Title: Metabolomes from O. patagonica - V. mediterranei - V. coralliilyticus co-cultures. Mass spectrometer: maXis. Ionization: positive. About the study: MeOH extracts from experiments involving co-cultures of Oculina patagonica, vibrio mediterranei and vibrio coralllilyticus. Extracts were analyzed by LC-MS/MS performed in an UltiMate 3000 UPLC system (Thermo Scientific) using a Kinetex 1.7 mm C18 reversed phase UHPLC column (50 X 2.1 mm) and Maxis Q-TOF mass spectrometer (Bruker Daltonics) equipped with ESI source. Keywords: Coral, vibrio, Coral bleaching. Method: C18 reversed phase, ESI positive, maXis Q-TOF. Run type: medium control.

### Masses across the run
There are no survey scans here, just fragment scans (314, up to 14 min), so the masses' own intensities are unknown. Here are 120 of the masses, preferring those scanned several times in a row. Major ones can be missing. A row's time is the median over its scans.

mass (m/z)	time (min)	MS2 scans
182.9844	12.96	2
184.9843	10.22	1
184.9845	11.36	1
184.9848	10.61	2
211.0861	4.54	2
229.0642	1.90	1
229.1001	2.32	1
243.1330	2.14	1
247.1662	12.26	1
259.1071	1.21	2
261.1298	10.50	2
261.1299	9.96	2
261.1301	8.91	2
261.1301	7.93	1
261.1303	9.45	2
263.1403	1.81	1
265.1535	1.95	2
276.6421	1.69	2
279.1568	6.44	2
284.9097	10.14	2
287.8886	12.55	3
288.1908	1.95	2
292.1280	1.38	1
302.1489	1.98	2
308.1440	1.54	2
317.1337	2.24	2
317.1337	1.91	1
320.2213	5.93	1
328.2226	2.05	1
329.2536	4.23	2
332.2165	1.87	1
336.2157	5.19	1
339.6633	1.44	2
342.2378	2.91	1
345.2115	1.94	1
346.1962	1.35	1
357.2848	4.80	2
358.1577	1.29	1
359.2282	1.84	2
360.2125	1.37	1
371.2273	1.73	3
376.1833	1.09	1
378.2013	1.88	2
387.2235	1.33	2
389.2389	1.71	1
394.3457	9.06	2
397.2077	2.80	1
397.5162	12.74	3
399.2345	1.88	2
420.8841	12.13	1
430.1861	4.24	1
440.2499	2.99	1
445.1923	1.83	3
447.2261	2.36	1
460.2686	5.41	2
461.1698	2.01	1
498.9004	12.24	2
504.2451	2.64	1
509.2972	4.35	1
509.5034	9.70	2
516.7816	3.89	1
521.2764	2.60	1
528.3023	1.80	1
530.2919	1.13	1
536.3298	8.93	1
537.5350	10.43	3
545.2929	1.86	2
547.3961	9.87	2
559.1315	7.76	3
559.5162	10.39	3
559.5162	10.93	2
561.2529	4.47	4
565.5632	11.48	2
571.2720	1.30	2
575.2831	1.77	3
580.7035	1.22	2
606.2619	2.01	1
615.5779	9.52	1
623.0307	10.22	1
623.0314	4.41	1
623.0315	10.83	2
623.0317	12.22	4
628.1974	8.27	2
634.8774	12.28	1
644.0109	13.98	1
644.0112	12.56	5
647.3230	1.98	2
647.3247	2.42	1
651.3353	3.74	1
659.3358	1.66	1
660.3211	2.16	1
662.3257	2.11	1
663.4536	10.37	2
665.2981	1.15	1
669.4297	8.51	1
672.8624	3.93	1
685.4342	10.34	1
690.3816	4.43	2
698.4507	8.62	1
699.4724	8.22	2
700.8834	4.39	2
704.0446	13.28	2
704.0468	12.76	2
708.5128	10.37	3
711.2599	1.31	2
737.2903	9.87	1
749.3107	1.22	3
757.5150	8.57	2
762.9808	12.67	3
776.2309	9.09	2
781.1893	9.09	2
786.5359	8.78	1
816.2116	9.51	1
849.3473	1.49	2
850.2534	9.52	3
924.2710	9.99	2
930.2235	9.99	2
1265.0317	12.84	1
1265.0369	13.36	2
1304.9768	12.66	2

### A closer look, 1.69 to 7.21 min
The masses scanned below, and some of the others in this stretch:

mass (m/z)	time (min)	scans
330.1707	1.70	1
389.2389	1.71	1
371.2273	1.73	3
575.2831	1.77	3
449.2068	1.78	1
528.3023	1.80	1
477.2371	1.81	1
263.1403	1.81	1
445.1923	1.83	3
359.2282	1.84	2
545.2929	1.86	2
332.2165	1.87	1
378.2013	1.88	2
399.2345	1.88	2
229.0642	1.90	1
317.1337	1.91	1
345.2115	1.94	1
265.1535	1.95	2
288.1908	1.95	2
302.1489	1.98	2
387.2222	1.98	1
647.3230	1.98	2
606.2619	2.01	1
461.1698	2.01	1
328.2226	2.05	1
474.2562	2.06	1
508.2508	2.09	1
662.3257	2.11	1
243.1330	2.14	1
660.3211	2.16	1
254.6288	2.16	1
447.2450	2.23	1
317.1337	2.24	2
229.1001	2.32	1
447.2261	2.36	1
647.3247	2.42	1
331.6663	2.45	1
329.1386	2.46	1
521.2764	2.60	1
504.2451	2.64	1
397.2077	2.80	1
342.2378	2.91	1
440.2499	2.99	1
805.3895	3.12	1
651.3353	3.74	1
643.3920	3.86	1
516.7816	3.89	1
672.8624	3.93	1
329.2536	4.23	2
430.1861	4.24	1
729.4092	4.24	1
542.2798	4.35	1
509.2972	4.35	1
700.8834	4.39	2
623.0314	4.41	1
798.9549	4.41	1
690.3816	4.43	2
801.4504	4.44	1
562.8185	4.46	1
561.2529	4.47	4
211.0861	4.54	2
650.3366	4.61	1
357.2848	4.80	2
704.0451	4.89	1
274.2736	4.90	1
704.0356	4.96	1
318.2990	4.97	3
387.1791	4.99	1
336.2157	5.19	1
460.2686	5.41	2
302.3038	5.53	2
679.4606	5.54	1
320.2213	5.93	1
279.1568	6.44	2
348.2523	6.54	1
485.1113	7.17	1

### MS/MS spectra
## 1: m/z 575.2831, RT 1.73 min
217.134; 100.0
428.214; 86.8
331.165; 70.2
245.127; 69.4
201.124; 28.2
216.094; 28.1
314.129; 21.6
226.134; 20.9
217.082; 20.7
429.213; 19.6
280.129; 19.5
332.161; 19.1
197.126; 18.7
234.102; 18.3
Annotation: Tentatively NC(=O)CCC(NC(=O)C1CCCN1C(=O)C1CCCN1C(=O)C(N)Cc1ccccc1)C(=O)NC(CO)C(=O)O or a related isomer (C27H38N6O8, [M+H]+). This scan alone may not settle the call. Estimated probability 0.69.
Peak assignments: 428.214 C18H30N5O7+ | 332.161 C17H22N3O4+ | 331.165 C18H23N2O4+ | 280.129 C13H18N3O4+ | 234.102 C15H12N3+ | 226.134 C14H16N3+ | 217.134 C13H17N2O+ | 201.124 C9H17N2O3+ | 197.126 C5H17N4O4+

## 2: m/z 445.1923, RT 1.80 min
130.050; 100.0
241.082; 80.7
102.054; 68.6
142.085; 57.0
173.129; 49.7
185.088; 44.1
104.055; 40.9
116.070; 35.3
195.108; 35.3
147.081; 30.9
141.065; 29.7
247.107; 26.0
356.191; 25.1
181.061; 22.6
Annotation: Low-mass fragments fit 130.050 C5H8NO3+, 116.070 C5H10NO2+, 102.054 C4H8NO2+.

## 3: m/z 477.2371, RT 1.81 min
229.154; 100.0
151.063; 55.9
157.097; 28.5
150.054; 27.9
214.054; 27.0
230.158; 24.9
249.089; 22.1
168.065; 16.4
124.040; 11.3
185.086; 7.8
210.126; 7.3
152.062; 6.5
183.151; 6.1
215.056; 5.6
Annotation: Likely formula C20H36N4O7S ([M+H]+, ion C20H37N4O7S+). Estimated probability 0.88.
Peak assignments: 229.154 C11H21N2O3+ | 214.054 C9H12NO3S+ | 185.086 C7H13N4S+ | 183.151 C10H19N2O+ | 168.065 C8H10NO3+ | 157.097 C7H13N2O2+ | 150.054 C8H8NO2+ | 124.040 C6H6NO2+
Structure candidates for C20H36N4O7S [M+H]+, most likely first: CCC(C)C(NC(=O)C1CCCN1C(=O)C(CCS(C)=O)NC(=O)C(N)C(C)O)C(=O)O (in silico): 0.08 | CC(C)CC(NC(=O)C1CCCN1C(=O)C(CCS(C)=O)NC(=O)C(N)C(C)O)C(=O)O (in silico): 0.03 | other: 0.89

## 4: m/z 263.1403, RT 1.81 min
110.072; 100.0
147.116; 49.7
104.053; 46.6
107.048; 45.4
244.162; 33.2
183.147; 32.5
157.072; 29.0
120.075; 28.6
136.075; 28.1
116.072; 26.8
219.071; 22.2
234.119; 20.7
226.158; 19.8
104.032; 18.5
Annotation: Low-mass fragments fit 116.072 C5H10NO2+.

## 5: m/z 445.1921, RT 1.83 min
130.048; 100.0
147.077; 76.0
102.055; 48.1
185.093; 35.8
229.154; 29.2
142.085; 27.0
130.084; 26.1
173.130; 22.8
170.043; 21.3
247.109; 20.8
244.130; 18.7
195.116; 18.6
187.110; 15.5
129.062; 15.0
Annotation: Low-mass fragments fit 102.055 C4H8NO2+.

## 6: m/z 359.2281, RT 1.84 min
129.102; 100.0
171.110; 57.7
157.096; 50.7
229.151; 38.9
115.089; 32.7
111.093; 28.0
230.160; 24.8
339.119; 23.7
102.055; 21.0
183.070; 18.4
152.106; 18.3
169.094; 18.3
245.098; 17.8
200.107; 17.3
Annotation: Best ion formula, uncertain: C16H31N4O5+. This spectrum alone may not be enough to confirm it. Estimated probability 0.52.
Peak assignments: 200.107 C13H14NO+ | 157.096 C7H13N2O2+ | 129.102 C6H13N2O+ | 111.093 C6H11N2+ | 102.055 C4H8NO2+

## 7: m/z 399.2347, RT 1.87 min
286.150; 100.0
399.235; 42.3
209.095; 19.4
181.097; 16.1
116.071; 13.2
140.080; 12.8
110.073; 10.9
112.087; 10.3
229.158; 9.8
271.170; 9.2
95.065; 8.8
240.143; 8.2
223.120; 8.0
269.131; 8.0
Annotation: Low-mass fragments fit 116.071 C5H10NO2+.

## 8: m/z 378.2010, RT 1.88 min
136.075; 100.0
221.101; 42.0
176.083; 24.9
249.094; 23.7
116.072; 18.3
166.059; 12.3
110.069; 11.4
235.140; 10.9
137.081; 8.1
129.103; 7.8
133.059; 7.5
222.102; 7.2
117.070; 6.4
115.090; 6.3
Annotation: Likely formula C19H27N3O5 ([M+H]+, ion C19H28N3O5+). Estimated probability 0.90.
Peak assignments: 136.075 C8H10NO+ | 129.103 C6H13N2O+ | 117.070 C9H9+ | 116.072 C5H10NO2+
Structure candidates for C19H27N3O5 [M+H]+, most likely first: Tyr-Val-Pro, CC(C)C(NC(=O)C(N)Cc1ccc(O)cc1)C(=O)N1CCCC1C(=O)O: 0.53 | Val-Tyr-Pro, CC(C)C(N)C(=O)NC(Cc1ccc(O)cc1)C(=O)N1CCCC1C(=O)O: 0.12 | other: 0.35

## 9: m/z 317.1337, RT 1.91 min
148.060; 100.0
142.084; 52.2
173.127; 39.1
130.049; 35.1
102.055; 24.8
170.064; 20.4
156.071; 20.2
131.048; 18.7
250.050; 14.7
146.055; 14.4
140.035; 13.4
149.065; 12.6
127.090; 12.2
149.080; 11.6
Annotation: Likely formula C13H20N2O7 ([M+H]+, ion C13H21N2O7+).

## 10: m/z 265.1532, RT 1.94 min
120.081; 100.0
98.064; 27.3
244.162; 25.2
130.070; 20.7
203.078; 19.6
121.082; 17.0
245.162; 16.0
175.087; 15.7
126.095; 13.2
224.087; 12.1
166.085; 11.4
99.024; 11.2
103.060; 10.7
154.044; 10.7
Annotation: Best ion formula, uncertain: C14H21N2O3+. Much of the strong signal is not assigned to this ion.

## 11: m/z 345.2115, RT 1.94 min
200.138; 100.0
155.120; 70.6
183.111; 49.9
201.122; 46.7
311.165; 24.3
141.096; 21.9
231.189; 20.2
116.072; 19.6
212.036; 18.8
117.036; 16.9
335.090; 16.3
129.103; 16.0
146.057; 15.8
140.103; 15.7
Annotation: Unknown.

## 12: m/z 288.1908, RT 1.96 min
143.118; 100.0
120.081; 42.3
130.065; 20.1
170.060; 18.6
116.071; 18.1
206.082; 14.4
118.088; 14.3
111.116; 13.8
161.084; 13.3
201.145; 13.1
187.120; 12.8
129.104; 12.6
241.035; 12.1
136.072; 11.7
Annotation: Likely formula C13H25N3O4 ([M+H]+, ion C13H26N3O4+). This scan alone may not settle the call. Estimated probability 0.78.
Peak assignments: 143.118 C7H15N2O+ | 136.072 C3H10N3O3+ | 130.065 C9H8N+ | 120.081 C8H10N+ | 116.071 C5H10NO2+ | 111.116 C8H15+
Structure candidates for C13H25N3O4 [M+H]+, most likely first: Val-Ala-Val, CC(NC(=O)C(N)C(C)C)C(=O)NC(C(=O)O)C(C)C: 0.08 | Gly-Ile-Val, CCC(C)C(NC(=O)CN)C(=O)NC(C(=O)O)C(C)C: 0.05 | Gly-Leu-Val, CC(C)CC(NC(=O)CN)C(=O)NC(C(=O)O)C(C)C: 0.03 | other: 0.84

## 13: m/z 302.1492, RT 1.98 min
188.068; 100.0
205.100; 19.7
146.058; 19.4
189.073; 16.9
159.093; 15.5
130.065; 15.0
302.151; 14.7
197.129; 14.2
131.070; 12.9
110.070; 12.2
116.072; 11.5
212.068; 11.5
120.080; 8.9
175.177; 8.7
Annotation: Best ion formula, uncertain: C16H20N3O3+. This scan alone may not settle the call. Much of the strong signal is not assigned to this ion.

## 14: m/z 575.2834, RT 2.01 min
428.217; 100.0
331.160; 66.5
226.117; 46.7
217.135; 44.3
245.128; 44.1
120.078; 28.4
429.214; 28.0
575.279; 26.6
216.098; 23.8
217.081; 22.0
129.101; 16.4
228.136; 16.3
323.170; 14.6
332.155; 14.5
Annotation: Likely NC(=O)CCC(NC(=O)C1CCCN1C(=O)C1CCCN1C(=O)C(N)Cc1ccccc1)C(=O)NC(CO)C(=O)O or a close isomer (C27H38N6O8, [M+H]+). Estimated probability 0.73. Class: Polypeptides.
Peak assignments: 575.279 C27H39N6O8+ precursor | 429.214 C22H29N4O5+ | 332.155 C12H22N5O6+ | 245.128 C14H17N2O2+ | 217.135 C13H17N2O+ | 216.098 C8H14N3O4+

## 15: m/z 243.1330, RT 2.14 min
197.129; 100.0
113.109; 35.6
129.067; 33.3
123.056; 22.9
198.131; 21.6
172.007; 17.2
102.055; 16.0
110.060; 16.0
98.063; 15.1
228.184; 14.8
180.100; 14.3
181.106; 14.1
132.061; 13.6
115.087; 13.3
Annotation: Likely formula C11H18N2O4 ([M+H]+, ion C11H19N2O4+). Much of the strong signal is not assigned to this ion.

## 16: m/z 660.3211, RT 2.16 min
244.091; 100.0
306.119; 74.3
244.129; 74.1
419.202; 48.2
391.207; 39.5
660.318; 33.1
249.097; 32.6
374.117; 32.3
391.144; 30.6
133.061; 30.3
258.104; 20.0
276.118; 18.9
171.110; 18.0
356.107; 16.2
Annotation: Likely formula C27H45N7O12 ([M+H]+, ion C27H46N7O12+). Estimated probability 0.83.
Peak assignments: 660.318 C27H46N7O12+ precursor | 133.061 C4H9N2O3+

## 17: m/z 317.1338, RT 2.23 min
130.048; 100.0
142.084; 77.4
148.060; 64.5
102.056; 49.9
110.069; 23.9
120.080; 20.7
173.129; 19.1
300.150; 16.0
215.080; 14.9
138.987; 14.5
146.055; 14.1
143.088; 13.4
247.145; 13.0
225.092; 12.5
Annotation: Best ion formula, uncertain: C13H21N2O7+.

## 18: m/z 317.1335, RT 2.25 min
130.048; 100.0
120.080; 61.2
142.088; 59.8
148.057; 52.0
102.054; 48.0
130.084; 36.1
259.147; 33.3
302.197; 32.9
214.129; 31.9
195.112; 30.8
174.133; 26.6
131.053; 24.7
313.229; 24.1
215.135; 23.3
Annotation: Best ion formula, uncertain: C13H21N2O7+. This spectrum alone may not be enough to confirm it.

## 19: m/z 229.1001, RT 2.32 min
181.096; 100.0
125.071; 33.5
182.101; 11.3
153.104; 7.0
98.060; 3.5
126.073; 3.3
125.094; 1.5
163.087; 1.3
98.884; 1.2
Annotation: Tentatively cyclo(methionylpropyl), CSCCC1NC(=O)C2CCCN2C1=O or a related isomer (C10H16N2O2S, [M+H]+). Estimated probability 0.60.
Peak assignments: 181.096 C9H13N2O2+ (CH4S lost) | 125.071 C6H9N2O+

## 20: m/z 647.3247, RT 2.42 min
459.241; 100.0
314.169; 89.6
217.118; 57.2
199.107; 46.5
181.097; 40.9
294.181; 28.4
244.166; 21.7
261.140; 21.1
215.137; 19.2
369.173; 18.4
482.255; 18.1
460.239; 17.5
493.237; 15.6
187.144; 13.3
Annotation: Likely formula C27H46N6O12 ([M+H]+, ion C27H47N6O12+). Estimated probability 0.89. Class: Polypeptides.
Peak assignments: 493.237 C21H37N2O11+ | 294.181 C15H24N3O3+ | 261.140 C18H17N2+ | 244.166 C11H22N3O3+ | 217.118 C9H17N2O4+ | 199.107 C9H15N2O3+ | 187.144 C9H19N2O2+ | 181.097 C9H13N2O2+

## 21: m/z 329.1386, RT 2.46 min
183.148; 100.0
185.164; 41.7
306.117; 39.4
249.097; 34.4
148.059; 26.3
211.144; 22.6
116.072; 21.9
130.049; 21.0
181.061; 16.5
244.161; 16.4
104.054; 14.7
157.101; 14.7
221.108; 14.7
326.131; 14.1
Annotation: Low-mass fragments fit 157.101 C12H13+, 116.072 C5H10NO2+.

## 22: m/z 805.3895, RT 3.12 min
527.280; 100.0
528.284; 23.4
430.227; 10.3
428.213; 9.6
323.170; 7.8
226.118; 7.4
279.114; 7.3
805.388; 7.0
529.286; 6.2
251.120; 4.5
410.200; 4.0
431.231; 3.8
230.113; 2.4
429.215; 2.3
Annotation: Likely formula C37H56N8O10S ([M+H]+, ion C37H57N8O10S+). Estimated probability 0.85.
Peak assignments: 805.388 C37H57N8O10S+ precursor | 226.118 C10H16N3O3+
Structure candidates for C37H56N8O10S [M+H]+, most likely first: CSCCC(N)C(=O)NC(Cc1ccccc1)C(=O)N1CCCC1C(=O)N1CCCC1C(=O)NC(CCC(N)=O)C(=O)NC(CO)C(=O)NC(C(=O)O)C(C)C (in silico): 0.21 | other: 0.79

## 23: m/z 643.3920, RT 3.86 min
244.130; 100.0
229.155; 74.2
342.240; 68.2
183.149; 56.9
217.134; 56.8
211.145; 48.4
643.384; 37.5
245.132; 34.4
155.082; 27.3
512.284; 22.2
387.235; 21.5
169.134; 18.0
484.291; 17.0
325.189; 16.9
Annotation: Not annotated.

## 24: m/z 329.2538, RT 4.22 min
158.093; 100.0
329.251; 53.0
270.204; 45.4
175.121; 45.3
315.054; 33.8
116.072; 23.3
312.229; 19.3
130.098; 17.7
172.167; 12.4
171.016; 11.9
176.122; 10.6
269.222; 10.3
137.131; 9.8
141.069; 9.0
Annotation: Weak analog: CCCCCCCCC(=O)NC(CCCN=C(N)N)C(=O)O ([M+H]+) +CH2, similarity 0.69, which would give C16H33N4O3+. Candidate ion formulas, none certain: C16H33N4O3+ 0.73. The first would be C16H32N4O3 as [M+H]+. Under C16H33N4O3+: assigned product ions: 312.229 C16H30N3O3+, 269.222 C15H29N2O2+, 158.093 C6H12N3O2+, 130.098 C5H12N3O+. Losses from the precursor: NH3 to 312.229.

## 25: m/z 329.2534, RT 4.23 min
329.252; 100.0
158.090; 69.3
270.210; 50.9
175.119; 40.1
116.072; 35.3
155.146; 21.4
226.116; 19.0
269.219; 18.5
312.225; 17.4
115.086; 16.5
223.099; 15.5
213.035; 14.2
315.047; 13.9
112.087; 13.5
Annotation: Likely formula C16H32N4O3 ([M+H]+, ion C16H33N4O3+). Much of the strong signal is not assigned to this ion.

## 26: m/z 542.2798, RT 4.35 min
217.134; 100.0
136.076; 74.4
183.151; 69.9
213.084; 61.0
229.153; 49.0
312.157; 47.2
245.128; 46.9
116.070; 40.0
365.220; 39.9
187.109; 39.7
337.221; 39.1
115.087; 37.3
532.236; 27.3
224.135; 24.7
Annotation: Low-mass fragments fit 116.070 C5H10NO2+, 115.087 C5H11N2O+.

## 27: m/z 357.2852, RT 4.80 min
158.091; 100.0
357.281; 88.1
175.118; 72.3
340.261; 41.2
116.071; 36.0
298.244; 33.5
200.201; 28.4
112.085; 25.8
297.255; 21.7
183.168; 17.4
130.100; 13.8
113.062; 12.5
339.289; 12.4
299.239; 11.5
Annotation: Losses from the precursor: NH3 to 340.261. Low-mass fragments fit 116.071 C5H10NO2+.

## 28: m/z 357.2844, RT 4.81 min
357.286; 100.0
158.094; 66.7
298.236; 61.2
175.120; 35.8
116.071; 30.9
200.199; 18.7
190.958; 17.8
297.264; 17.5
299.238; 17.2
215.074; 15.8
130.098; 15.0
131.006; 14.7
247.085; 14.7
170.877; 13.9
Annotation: Tentatively Arg-C12:0, CCCCCCCCCCCC(=O)NC(CCCNC(=N)N)C(=O)O or a related isomer (C18H36N4O3, [M+H]+). Estimated probability 0.58.
Peak assignments: 357.286 C18H37N4O3+ precursor | 297.264 C16H33N4O+ (C2H4O2 lost) | 175.120 C6H15N4O2+ | 130.098 C5H12N3O+ | 116.071 C5H10NO2+
Structure candidates for C18H36N4O3 [M+H]+, most likely first: Arg-C12:0, CCCCCCCCCCCC(=O)NC(CCCNC(=N)N)C(=O)O: 0.43 | other: 0.57

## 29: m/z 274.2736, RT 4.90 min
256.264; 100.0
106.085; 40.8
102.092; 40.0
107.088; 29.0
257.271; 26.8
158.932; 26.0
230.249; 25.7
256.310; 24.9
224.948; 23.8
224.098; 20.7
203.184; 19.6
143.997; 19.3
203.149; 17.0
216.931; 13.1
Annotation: Candidate ion formulas, none certain: C16H36NO2+ 0.77. The first would be C16H35NO2 as [M+H]+. Under C16H36NO2+: peaks explained: 256.264 C16H34NO+, 230.249 C14H32NO+, 106.085 C4H12NO2+, 102.092 C5H12NO+. Losses from the precursor: H2O to 256.264.

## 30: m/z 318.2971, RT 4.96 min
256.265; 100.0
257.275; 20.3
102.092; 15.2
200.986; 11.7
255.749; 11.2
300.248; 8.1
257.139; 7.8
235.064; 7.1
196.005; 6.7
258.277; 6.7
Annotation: Likely formula C18H39NO3 ([M+H]+, ion C18H40NO3+). This scan alone may not settle the call. Estimated probability 0.73.
Peak assignments: 256.265 C16H34NO+ (C2H6O2 lost) | 102.092 C5H12NO+

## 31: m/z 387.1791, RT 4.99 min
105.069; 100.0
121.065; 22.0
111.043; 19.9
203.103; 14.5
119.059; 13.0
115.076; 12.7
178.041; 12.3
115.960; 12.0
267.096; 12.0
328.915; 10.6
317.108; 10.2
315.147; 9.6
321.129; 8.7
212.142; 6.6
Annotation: Tentatively Cc1ccc(C2OC3COC(c4ccc(C)cc4)OC3C(C(O)CO)O2)cc1 (C22H26O6, [M+H]+). Estimated probability 0.56.
Peak assignments: 121.065 C8H9O+ | 115.076 C6H11O2+ | 111.043 C6H7O2+ | 105.069 C8H9+
Structure candidates for C22H26O6 [M+H]+, most likely first: Cc1ccc(C2OC3COC(c4ccc(C)cc4)OC3C(C(O)CO)O2)cc1: 0.56 | Cc1ccc(C2OC3COC(c4ccccc4C)OC3C(C(O)CO)O2)cc1: 0.04 | other: 0.40

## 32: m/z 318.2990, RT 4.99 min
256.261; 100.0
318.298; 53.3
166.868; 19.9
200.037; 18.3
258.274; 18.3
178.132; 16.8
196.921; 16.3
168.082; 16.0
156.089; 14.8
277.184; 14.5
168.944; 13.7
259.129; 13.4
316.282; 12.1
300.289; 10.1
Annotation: Likely formula C18H39NO3 ([M+H]+, ion C18H40NO3+).

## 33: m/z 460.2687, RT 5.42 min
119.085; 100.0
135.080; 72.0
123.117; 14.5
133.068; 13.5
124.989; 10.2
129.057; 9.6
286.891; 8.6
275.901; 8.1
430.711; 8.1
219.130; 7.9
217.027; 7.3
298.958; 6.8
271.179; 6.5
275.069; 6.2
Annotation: Composition C26H38NO6+; not identified further. This scan alone may not settle the call. Estimated probability 0.97.
Peak assignments: 135.080 C9H11O+ | 123.117 C9H15+ | 119.085 C9H11+

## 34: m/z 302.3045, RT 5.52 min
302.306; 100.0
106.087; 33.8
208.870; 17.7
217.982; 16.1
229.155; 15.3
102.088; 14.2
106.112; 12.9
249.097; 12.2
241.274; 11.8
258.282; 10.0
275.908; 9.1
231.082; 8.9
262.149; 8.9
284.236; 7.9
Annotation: Composition C18H40NO2+; not identified further.

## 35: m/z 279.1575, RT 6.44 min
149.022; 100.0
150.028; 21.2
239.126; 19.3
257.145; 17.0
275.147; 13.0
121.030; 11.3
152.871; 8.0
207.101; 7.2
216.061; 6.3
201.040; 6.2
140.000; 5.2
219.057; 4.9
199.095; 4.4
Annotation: Tentatively Dibutyl phthalate, CCCCOC(=O)c1ccccc1C(=O)OCCCC or a related isomer (C16H22O4, [M+H]+). Estimated probability 0.60. Class: Benzene and substituted derivatives.
Peak assignments: 239.126 C13H19O4+ (C3H4 lost) | 207.101 C12H15O3+ (C4H8O lost) | 149.022 C8H5O3+ | 121.030 C7H5O2+
Structure candidates for C16H22O4 [M+H]+, most likely first: Dibutyl phthalate, CCCCOC(=O)c1ccccc1C(=O)OCCCC: 0.22 | Diisobutyl phthalate, CC(C)COC(=O)c1ccccc1C(=O)OCC(C)C: 0.06 | Butyl isobutyl phthalate, CCCCOC(=O)c1ccccc1C(=O)OCC(C)C: 0.04 | Octyl hydrogen phthalate, CCCCCCCCOC(=O)c1ccccc1C(=O)O: 0.04 | other: 0.64

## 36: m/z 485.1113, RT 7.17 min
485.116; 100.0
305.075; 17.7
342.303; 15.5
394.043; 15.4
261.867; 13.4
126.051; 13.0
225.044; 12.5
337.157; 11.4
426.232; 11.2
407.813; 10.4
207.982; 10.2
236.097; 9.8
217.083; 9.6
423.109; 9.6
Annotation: Best ion formula, uncertain: C23H21F3N2NaO3S+. This ion alone may not settle the call. Estimated probability 0.74.
Peak assignments: 485.116 C23H21F3N2NaO3S+ precursor | 337.157 C20H21N2O3+

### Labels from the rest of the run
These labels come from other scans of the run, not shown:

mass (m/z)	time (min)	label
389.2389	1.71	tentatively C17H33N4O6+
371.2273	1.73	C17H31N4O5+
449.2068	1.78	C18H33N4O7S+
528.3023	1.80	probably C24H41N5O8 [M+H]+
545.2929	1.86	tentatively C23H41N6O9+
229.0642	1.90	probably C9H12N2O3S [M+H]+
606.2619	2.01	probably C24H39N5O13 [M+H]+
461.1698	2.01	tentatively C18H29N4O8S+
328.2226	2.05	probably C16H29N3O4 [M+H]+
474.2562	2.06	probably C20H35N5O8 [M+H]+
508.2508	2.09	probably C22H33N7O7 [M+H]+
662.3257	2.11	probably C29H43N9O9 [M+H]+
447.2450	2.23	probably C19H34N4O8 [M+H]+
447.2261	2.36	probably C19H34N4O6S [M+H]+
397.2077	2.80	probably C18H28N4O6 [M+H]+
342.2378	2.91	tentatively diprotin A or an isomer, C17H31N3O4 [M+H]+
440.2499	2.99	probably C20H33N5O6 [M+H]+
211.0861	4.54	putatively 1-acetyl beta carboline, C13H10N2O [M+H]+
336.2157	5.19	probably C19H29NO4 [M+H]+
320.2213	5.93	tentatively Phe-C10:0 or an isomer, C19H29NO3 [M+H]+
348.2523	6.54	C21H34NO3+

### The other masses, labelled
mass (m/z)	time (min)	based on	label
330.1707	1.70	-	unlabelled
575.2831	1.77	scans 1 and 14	likely NC(=O)CCC(NC(=O)C1CCCN1C(=O)C1CCCN1C(=O)C(N)Cc1ccccc1)C(=O)NC(CO)C(=O)O or an isomer, C27H38N6O8 [M+H]+
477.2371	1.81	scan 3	probably C20H36N4O7S [M+H]+
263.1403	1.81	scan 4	unlabelled
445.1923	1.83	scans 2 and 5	unlabelled
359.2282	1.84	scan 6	tentatively C16H31N4O5+
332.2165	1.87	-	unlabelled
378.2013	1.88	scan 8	probably C19H27N3O5 [M+H]+
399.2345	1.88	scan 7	unlabelled
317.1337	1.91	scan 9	probably C13H20N2O7 [M+H]+
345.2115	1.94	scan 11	unlabelled
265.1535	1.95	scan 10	tentatively C14H21N2O3+ (the spectrum may be mixed)
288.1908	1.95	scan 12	probably C13H25N3O4 [M+H]+
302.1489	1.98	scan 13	tentatively C16H20N3O3+ (the spectrum may be mixed)
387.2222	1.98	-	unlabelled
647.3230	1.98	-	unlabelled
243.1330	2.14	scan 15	probably C11H18N2O4 [M+H]+ (the spectrum may be mixed)
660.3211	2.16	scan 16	probably C27H45N7O12 [M+H]+
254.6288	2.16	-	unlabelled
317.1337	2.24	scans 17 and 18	tentatively C13H21N2O7+
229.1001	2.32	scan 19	tentatively cyclo(methionylpropyl) or an isomer, C10H16N2O2S [M+H]+
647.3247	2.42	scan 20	probably C27H46N6O12 [M+H]+
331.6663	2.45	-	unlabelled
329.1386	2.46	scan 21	unlabelled
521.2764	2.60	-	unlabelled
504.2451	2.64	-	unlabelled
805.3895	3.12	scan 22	probably C37H56N8O10S [M+H]+
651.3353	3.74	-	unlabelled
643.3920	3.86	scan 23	unlabelled
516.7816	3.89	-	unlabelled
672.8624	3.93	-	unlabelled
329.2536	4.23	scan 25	probably C16H32N4O3 [M+H]+ (the spectrum may be mixed)
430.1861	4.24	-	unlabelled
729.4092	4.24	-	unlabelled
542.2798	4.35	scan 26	unlabelled
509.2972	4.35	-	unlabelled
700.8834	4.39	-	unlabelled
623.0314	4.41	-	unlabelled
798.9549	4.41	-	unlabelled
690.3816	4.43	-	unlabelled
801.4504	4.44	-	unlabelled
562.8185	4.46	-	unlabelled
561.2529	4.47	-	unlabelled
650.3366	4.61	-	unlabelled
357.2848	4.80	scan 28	tentatively Arg-C12:0 or an isomer, C18H36N4O3 [M+H]+
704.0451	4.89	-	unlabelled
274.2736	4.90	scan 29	unlabelled
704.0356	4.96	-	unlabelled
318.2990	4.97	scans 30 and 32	probably C18H39NO3 [M+H]+
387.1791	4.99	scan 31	tentatively Cc1ccc(C2OC3COC(c4ccc(C)cc4)OC3C(C(O)CO)O2)cc1, C22H26O6 [M+H]+
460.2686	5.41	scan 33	probably C26H38NO6+
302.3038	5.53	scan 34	probably C18H40NO2+
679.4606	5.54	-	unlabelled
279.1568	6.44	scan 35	tentatively Dibutyl phthalate or an isomer, C16H22O4 [M+H]+, usually a lab contaminant
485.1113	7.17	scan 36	tentatively C23H21F3N2NaO3S+